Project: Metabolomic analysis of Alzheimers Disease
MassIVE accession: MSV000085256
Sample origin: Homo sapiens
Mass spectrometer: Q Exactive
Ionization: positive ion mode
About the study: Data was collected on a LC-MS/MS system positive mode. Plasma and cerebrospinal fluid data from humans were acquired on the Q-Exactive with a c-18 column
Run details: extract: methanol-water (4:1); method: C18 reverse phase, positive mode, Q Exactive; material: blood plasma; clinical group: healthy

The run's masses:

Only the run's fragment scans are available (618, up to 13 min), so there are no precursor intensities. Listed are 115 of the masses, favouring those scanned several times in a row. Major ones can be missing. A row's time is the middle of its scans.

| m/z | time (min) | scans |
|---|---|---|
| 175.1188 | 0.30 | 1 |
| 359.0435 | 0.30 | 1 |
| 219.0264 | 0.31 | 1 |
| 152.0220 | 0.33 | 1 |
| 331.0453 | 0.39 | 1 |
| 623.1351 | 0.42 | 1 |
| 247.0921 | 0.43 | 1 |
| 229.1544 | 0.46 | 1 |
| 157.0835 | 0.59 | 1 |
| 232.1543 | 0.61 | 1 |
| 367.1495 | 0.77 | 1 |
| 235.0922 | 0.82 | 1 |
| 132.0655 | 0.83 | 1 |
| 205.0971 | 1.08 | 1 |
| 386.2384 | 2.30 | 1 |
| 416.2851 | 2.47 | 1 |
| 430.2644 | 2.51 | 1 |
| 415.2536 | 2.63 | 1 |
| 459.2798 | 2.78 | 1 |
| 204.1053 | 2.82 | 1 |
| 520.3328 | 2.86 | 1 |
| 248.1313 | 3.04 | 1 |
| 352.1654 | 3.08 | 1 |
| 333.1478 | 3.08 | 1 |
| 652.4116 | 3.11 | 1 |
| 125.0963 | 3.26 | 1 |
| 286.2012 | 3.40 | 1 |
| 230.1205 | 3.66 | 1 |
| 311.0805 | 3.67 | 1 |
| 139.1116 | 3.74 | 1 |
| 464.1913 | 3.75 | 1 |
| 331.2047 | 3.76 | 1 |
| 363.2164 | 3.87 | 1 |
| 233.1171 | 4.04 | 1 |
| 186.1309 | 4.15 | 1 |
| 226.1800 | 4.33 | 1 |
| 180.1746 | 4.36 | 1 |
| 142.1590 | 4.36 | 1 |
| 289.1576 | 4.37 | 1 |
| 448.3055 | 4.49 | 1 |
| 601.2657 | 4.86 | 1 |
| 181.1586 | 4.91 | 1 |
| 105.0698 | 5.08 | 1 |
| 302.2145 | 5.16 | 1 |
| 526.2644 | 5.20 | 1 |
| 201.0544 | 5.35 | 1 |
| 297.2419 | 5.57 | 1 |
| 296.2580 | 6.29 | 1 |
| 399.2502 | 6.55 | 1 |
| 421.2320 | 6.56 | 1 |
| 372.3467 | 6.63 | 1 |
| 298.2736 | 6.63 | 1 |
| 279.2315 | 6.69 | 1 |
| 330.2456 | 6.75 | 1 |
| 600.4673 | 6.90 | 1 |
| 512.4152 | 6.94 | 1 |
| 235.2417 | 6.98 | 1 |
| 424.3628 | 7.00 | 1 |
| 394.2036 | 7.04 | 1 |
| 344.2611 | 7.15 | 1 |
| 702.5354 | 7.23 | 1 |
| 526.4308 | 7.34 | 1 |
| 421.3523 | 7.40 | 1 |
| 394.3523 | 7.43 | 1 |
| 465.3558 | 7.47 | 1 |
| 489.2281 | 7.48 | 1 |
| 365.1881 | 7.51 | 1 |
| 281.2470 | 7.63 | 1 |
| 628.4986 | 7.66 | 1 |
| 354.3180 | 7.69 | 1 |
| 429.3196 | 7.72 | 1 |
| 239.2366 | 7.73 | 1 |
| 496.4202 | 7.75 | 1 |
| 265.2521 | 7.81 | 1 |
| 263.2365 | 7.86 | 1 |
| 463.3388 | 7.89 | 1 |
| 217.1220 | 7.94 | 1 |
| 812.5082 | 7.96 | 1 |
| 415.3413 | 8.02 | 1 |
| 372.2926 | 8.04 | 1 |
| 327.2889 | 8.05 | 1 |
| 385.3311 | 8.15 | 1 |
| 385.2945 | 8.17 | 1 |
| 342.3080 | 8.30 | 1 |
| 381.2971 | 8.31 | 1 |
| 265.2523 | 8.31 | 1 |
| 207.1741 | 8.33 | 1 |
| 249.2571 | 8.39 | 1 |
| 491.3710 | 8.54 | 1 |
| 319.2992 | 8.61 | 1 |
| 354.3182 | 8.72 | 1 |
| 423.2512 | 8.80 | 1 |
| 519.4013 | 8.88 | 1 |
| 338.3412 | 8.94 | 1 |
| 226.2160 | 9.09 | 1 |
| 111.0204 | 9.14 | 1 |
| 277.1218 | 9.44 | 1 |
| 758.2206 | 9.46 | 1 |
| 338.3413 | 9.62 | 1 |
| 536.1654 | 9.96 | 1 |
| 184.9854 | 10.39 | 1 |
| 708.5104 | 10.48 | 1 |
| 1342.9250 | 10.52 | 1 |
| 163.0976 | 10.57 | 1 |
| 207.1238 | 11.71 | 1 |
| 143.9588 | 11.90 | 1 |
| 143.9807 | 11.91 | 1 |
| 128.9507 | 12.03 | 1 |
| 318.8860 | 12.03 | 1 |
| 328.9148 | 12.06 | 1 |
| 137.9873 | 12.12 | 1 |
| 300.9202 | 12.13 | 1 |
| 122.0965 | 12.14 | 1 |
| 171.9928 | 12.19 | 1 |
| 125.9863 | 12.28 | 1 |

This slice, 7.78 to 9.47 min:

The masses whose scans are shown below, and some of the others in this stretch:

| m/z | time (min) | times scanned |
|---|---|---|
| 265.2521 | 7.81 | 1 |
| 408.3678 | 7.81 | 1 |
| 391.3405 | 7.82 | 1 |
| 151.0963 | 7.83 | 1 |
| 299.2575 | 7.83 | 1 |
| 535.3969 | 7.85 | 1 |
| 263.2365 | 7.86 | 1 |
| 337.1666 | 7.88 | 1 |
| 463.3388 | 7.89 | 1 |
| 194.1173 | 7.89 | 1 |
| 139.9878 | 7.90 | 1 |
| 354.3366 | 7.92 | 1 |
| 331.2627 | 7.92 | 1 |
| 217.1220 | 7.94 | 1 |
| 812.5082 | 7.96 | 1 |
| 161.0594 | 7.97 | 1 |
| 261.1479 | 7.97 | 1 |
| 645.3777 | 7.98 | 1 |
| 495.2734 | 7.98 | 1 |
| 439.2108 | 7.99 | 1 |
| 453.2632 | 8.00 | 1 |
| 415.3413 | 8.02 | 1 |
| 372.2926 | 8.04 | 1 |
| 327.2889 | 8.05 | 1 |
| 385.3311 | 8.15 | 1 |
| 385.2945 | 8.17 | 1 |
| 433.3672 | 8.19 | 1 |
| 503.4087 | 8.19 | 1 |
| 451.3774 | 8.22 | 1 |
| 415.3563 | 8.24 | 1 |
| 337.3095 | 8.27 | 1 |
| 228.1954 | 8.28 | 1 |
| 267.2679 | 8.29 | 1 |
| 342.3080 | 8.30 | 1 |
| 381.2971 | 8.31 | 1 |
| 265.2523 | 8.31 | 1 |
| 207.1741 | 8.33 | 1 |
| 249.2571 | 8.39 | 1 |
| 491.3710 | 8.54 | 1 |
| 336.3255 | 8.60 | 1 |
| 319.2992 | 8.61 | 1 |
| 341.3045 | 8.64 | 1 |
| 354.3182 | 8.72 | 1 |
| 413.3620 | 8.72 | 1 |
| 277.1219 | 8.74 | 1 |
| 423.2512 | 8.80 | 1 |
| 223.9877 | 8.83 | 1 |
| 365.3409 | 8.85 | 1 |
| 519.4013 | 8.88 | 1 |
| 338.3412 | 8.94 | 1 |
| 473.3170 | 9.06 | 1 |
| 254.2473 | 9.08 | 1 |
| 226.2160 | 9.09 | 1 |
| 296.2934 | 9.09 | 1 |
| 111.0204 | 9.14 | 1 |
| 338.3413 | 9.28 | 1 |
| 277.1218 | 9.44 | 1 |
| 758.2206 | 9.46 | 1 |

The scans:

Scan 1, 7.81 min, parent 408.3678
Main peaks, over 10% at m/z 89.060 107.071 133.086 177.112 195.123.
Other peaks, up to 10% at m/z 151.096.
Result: [M+NH4]+ of C22H46O5; a weak lead is 2-[2-[2-(2-tetradecoxyethoxy)ethoxy]ethoxy]ethanol, CCCCCCCCCCCCCCOCCOCCOCCOCCO or something close to it.

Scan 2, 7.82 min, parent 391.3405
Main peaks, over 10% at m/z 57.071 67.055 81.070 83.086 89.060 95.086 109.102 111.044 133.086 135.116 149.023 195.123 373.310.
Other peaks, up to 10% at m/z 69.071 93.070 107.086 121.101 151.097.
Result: Assigned ions: 195.123 C8H19O5+, 111.044 C6H7O2+, 109.102 C8H13+, 95.086 C7H11+, 81.070 C6H9+, 67.055 C5H7+. Likely formula C22H46O5 ([M+H]+, ion C22H47O5+).
Structure candidates for C22H46O5 [M+H]+, most likely first:
  2-[2-[2-(2-tetradecoxyethoxy)ethoxy]ethoxy]ethanol, CCCCCCCCCCCCCCOCCOCCOCCOCCO, p=49%
  other, p=51%

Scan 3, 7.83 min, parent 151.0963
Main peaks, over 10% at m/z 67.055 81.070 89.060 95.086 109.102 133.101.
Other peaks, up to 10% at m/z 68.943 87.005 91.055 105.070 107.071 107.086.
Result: Fragments: 107.071 C4H11O3+, 89.060 C4H9O2+, 67.055 C5H7+. Likely Triethylene glycol, OCCOCCOCCO (C6H14O4, [M+H]+).
Structure candidates for C6H14O4 [M+H]+, most likely first:
  Triethylene glycol, OCCOCCOCCO, p=78%
  other, p=22%

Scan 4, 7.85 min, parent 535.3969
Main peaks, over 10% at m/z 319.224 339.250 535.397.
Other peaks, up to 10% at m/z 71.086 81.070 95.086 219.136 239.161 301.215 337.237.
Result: Fragments with one fitting formula: 95.086 C7H11+. Candidate ion formulas, none certain: C30H56NaO6+ 0.15. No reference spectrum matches.

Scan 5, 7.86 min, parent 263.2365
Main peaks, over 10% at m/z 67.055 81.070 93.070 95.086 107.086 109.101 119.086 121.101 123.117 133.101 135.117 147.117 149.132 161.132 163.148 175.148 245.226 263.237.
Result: Neutral losses: H2O to 245.226. Assigned product ions: 245.226 C18H29+, 133.101 C10H13+, 109.101 C8H13+, 95.086 C7H11+, 81.070 C6H9+, 67.055 C5H7+. Composition C18H31O+; not identified further.

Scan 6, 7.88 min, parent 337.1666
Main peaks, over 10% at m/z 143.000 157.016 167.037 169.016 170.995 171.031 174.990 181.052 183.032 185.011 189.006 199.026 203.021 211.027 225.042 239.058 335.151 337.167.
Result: Likely metal adduct ion.

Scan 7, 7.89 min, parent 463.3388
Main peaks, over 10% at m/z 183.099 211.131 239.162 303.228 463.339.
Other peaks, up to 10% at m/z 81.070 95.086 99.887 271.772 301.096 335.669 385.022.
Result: Fragments with one fitting formula: 95.086 C7H11+, 81.070 C6H9+. Candidate ion formulas, none certain: C26H48NaO5+ 0.08. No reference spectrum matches.

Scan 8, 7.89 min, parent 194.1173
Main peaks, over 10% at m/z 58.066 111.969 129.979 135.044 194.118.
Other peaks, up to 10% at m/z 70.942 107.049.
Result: Neutral losses: C3H9N to 135.044. Assigned ions: 135.044 C8H7O2+, 107.049 C7H7O+, 58.066 C3H8N+. Tentatively (4-carboxyphenyl)methyl-trimethylazanium, C[N+](C)(C)Cc1ccc(C(=O)O)cc1 (C11H16NO2, [M]+).
Structure candidates for C11H16NO2 [M]+, most likely first:
  (4-carboxyphenyl)methyl-trimethylazanium, C[N+](C)(C)Cc1ccc(C(=O)O)cc1, p=58%
  (3-carboxyphenyl)methyl-trimethylazanium, C[N+](C)(C)Cc1cccc(C(=O)O)c1, p=6%
  other, p=36%

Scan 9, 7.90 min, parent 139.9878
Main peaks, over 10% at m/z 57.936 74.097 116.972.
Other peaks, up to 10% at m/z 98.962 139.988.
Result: Likely inorganic or metal-containing ion.

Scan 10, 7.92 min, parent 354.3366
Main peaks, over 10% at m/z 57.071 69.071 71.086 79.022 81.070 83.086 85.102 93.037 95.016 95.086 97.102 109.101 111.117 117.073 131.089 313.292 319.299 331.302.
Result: Assigned product ions: 97.102 C7H13+, 83.086 C6H11+. Composition C22H44NO2+; not identified further.

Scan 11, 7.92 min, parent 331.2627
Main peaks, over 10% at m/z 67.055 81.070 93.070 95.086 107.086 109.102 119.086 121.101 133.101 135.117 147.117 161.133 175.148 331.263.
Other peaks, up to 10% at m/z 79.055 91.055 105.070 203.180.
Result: Fragments: 95.086 C7H11+, 81.070 C6H9+. A weak lead: FA 22:4;O, C22H36O3, [M+H-H2O]+.

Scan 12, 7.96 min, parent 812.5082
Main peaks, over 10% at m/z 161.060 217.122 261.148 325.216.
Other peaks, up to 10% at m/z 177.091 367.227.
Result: Assigned ions: 367.227 C24H31O3+, 325.216 C22H29O2+, 261.148 C16H21O3+, 217.122 C14H17O2+, 177.091 C11H13O2+, 161.060 C10H9O2+. Likely CC(C)(C)c1cc(C(C)(CC(=O)OCCOC(=O)CC(C)(c2ccc(O)c(C(C)(C)C)c2)c2ccc(O)c(C(C)(C)C)c2)c2ccc(O)c(C(C)(C)C)c2)ccc1O (C50H66O8, [M+NH4]+).
Structure candidates for C50H66O8 [M+NH4]+, most likely first:
  CC(C)(C)c1cc(C(C)(CC(=O)OCCOC(=O)CC(C)(c2ccc(O)c(C(C)(C)C)c2)c2ccc(O)c(C(C)(C)C)c2)c2ccc(O)c(C(C)(C)C)c2)ccc1O, p=72%
  other, p=28%

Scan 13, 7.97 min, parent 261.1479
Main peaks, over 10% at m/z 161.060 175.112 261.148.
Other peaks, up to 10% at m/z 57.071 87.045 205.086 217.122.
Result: Assigned ions: 205.086 C12H13O3+, 175.112 C12H15O+, 161.060 C10H9O2+, 87.045 C4H7O2+. Composition C16H21O3+; not identified further.

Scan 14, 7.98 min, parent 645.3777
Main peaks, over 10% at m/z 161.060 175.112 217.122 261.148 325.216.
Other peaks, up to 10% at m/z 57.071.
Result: Candidate ion formulas, none certain: C40H53O7+ 0.74. Top candidate: [M+H]+ of C40H52O7. Assuming C40H53O7+: fragment formulas: 325.216 C22H29O2+, 217.122 C14H17O2+, 161.060 C10H9O2+. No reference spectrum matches.

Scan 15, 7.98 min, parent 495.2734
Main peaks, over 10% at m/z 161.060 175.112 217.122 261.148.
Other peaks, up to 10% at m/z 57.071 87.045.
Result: Assigned ions: 261.148 C16H21O3+, 217.122 C14H17O2+, 175.112 C12H15O+, 161.060 C10H9O2+. Tentative composition C30H39O6+.

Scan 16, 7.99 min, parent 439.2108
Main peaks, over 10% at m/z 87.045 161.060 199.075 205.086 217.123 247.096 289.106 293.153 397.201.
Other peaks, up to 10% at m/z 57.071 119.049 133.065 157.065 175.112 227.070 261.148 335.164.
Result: Neutral losses: C2H2O to 397.201, C6H10O4 to 293.153. Candidate ion formulas, none certain: C26H31O6+ 0.87. Assuming C26H31O6+: fragment formulas: 293.153 C20H21O2+, 161.060 C10H9O2+. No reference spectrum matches.

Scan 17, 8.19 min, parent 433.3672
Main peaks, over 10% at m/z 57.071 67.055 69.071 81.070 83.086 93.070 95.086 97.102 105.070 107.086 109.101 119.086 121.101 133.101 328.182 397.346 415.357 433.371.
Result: Fragments: 415.357 C28H47O2+, 81.070 C6H9+. Composition C28H49O3+; not identified further.

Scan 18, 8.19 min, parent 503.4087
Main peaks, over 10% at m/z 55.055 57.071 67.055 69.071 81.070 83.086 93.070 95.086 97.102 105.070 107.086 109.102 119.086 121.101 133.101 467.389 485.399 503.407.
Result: Peaks explained: 467.389 C32H51O2+, 121.101 C9H13+, 119.086 C9H11+, 95.086 C7H11+, 81.070 C6H9+, 69.071 C5H9+. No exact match. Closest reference: Panaxatriol, CC1(C)CCCC(C)(C2CCC3(C)C2C(O)CC2C4(C)CCC(O)C(C)(C)C4C(O)CC23C)O1 ([M+H-H2O]+ 459.3833), shifted by +44.0262 (+C2H4O). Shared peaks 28, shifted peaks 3. Ion formula C32H55O4+. The formula is firmer than the structure.

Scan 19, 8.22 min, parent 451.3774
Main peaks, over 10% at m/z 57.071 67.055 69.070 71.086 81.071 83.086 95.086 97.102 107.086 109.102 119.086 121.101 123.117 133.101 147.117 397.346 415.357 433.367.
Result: Fragments: 415.357 C28H47O2+, 95.086 C7H11+. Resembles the [M+H]+ spectrum of Panaxatriol (CC1(C)CCCC(C)(C2CCC3(C)C2C(O)CC2C4(C)CCC(O)C(C)(C)C4C(O)CC23C)O1, m/z 477.3938); the precursor differs by -C2H2. (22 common, 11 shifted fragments) So [M+H]+ of C28H50O4. The scaffold is a hypothesis.

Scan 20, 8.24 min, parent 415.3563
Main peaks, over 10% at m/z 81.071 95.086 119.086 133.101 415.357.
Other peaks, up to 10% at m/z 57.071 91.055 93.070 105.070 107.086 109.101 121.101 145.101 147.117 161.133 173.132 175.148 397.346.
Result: Comes out with scan 19, and together they fit one molecule, C28H50O4, as [M+H]+ there and [M+H-2H2O]+ here. So this ion is probably C28H47O2+.

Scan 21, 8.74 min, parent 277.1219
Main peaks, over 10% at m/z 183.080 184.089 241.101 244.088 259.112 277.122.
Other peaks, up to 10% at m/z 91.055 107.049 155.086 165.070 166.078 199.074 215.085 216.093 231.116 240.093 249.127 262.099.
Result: Fragments: 259.112 C19H15O+, 183.080 C13H11O+. Likely formula C19H16O2 ([M+H]+, ion C19H17O2+).
Structure candidates for C19H16O2 [M+H]+, most likely first:
  2-[2-(2-hydroxyphenyl)-3-methylphenyl]phenol, Cc1cccc(-c2ccccc2O)c1-c1ccccc1O, p=11%
  2-[3-(2-hydroxyphenyl)-2-methylphenyl]phenol, Cc1c(-c2ccccc2O)cccc1-c1ccccc1O, p=10%
  other, p=79%

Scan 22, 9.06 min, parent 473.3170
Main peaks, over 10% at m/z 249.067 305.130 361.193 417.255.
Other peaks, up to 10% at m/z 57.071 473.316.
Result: Peaks explained: 417.255 C25H38O3P+, 361.193 C21H30O3P+, 305.130 C17H22O3P+. Likely formula C29H45O3P ([M+H]+, ion C29H46O3P+).
Structure candidates for C29H45O3P [M+H]+, most likely first:
  CC(C)(C)c1ccc(OP(C)(=O)Oc2ccc(C(C)(C)C)cc2C(C)(C)C)c(C(C)(C)C)c1, p=25%
  bis(2,4-ditert-butylphenyl) methyl phosphite, COP(Oc1ccc(C(C)(C)C)cc1C(C)(C)C)Oc1ccc(C(C)(C)C)cc1C(C)(C)C, p=14%
  Cc1cc(C(C)(C)C)c(OP(O)Oc2ccc(C(C)(C)C)cc2C(C)(C)C)c(C(C)(C)C)c1, p=11%
  other, p=50%

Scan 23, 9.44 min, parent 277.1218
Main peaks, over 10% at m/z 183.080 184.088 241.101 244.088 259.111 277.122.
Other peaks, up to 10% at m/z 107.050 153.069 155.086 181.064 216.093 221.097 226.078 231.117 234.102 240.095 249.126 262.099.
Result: Fragments: 259.111 C19H15O+, 241.101 C19H13+, 231.117 C18H15+, 183.080 C13H11O+, 155.086 C12H11+, 107.050 C7H7O+. Likely formula C19H16O2 ([M+H]+, ion C19H17O2+).
Structure candidates for C19H16O2 [M+H]+, most likely first:
  2-[2-(2-hydroxyphenyl)-3-methylphenyl]phenol, Cc1cccc(-c2ccccc2O)c1-c1ccccc1O, p=11%
  2-[3-(2-hydroxyphenyl)-2-methylphenyl]phenol, Cc1c(-c2ccccc2O)cccc1-c1ccccc1O, p=10%
  other, p=79%

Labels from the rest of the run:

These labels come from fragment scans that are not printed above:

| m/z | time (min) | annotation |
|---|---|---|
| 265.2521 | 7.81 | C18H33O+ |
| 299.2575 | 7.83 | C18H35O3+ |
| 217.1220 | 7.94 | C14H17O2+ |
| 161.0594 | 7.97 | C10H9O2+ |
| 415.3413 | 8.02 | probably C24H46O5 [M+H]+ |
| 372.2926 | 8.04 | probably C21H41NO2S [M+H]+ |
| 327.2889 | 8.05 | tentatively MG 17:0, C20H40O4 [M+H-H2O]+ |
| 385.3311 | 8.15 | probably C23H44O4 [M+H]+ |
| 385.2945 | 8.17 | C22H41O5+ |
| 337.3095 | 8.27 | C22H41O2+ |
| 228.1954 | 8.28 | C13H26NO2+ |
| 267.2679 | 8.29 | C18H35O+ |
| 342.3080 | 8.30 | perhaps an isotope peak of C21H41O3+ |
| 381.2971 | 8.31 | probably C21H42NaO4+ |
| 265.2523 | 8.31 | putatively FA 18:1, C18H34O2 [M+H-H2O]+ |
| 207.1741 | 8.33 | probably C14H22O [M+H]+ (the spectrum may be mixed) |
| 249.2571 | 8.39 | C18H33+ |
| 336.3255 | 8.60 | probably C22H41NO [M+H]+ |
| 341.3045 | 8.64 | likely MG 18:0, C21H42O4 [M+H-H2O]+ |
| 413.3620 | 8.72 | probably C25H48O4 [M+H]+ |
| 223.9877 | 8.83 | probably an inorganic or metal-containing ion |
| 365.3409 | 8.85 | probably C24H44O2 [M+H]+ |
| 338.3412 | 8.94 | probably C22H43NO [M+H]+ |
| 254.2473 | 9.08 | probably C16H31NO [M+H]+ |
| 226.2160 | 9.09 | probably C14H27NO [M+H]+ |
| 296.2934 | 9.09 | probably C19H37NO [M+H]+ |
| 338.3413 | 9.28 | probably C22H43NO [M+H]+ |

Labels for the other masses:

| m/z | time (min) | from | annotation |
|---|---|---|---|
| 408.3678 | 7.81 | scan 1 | tentatively 2-[2-[2-(2-tetradecoxyethoxy)ethoxy]ethoxy]ethanol or an isomer, C22H46O5 [M+NH4]+, usually a lab contaminant |
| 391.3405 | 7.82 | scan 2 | probably C22H46O5 [M+H]+ |
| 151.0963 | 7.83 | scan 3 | likely Triethylene glycol, C6H14O4 [M+H]+, usually a lab contaminant |
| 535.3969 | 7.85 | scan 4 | unlabelled |
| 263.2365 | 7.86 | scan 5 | C18H31O+ |
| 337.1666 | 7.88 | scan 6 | probably a metal adduct ion |
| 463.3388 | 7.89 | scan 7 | unlabelled |
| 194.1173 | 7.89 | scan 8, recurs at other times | tentatively (4-carboxyphenyl)methyl-trimethylazanium, C11H16NO2 [M]+, usually a lab contaminant (perhaps background, or a peak's tail) |
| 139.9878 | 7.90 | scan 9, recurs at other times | probably an inorganic or metal-containing ion (perhaps background, or a peak's tail) |
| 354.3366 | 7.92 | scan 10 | C22H44NO2+ |
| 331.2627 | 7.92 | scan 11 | tentatively FA 22:4;O, C22H36O3 [M+H-H2O]+ |
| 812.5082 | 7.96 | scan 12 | likely CC(C)(C)c1cc(C(C)(CC(=O)OCCOC(=O)CC(C)(c2ccc(O)c(C(C)(C)C)c2)c2ccc(O)c(C(C)(C)C)c2)c2ccc(O)c(C(C)(C)C)c2)ccc1O, C50H66O8 [M+NH4]+, usually a lab contaminant |
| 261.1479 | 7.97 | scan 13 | C16H21O3+ |
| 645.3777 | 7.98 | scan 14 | unlabelled |
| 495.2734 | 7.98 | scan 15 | tentatively C30H39O6+ |
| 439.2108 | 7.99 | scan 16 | unlabelled |
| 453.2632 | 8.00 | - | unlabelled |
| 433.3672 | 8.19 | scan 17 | C28H49O3+ |
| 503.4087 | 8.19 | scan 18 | C32H55O4+ |
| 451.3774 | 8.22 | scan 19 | probably C28H50O4 [M+H]+ |
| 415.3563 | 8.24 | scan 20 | C28H47O2+ |
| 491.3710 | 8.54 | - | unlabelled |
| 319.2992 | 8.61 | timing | probably [M+H-NH3]+ of the molecule that gives 336.3255 (C22H41NO) |
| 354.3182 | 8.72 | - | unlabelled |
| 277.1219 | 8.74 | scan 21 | probably C19H16O2 [M+H]+ |
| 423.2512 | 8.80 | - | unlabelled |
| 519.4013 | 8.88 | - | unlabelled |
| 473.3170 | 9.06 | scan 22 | probably C29H45O3P [M+H]+ |
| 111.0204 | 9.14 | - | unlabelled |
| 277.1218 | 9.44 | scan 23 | probably C19H16O2 [M+H]+ |
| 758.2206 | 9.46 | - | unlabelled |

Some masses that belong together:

- At 8.60 min, 2 masses probably come from one molecule, C22H41NO: 336.3255 [M+H]+ and 319.2992 [M+H-NH3]+.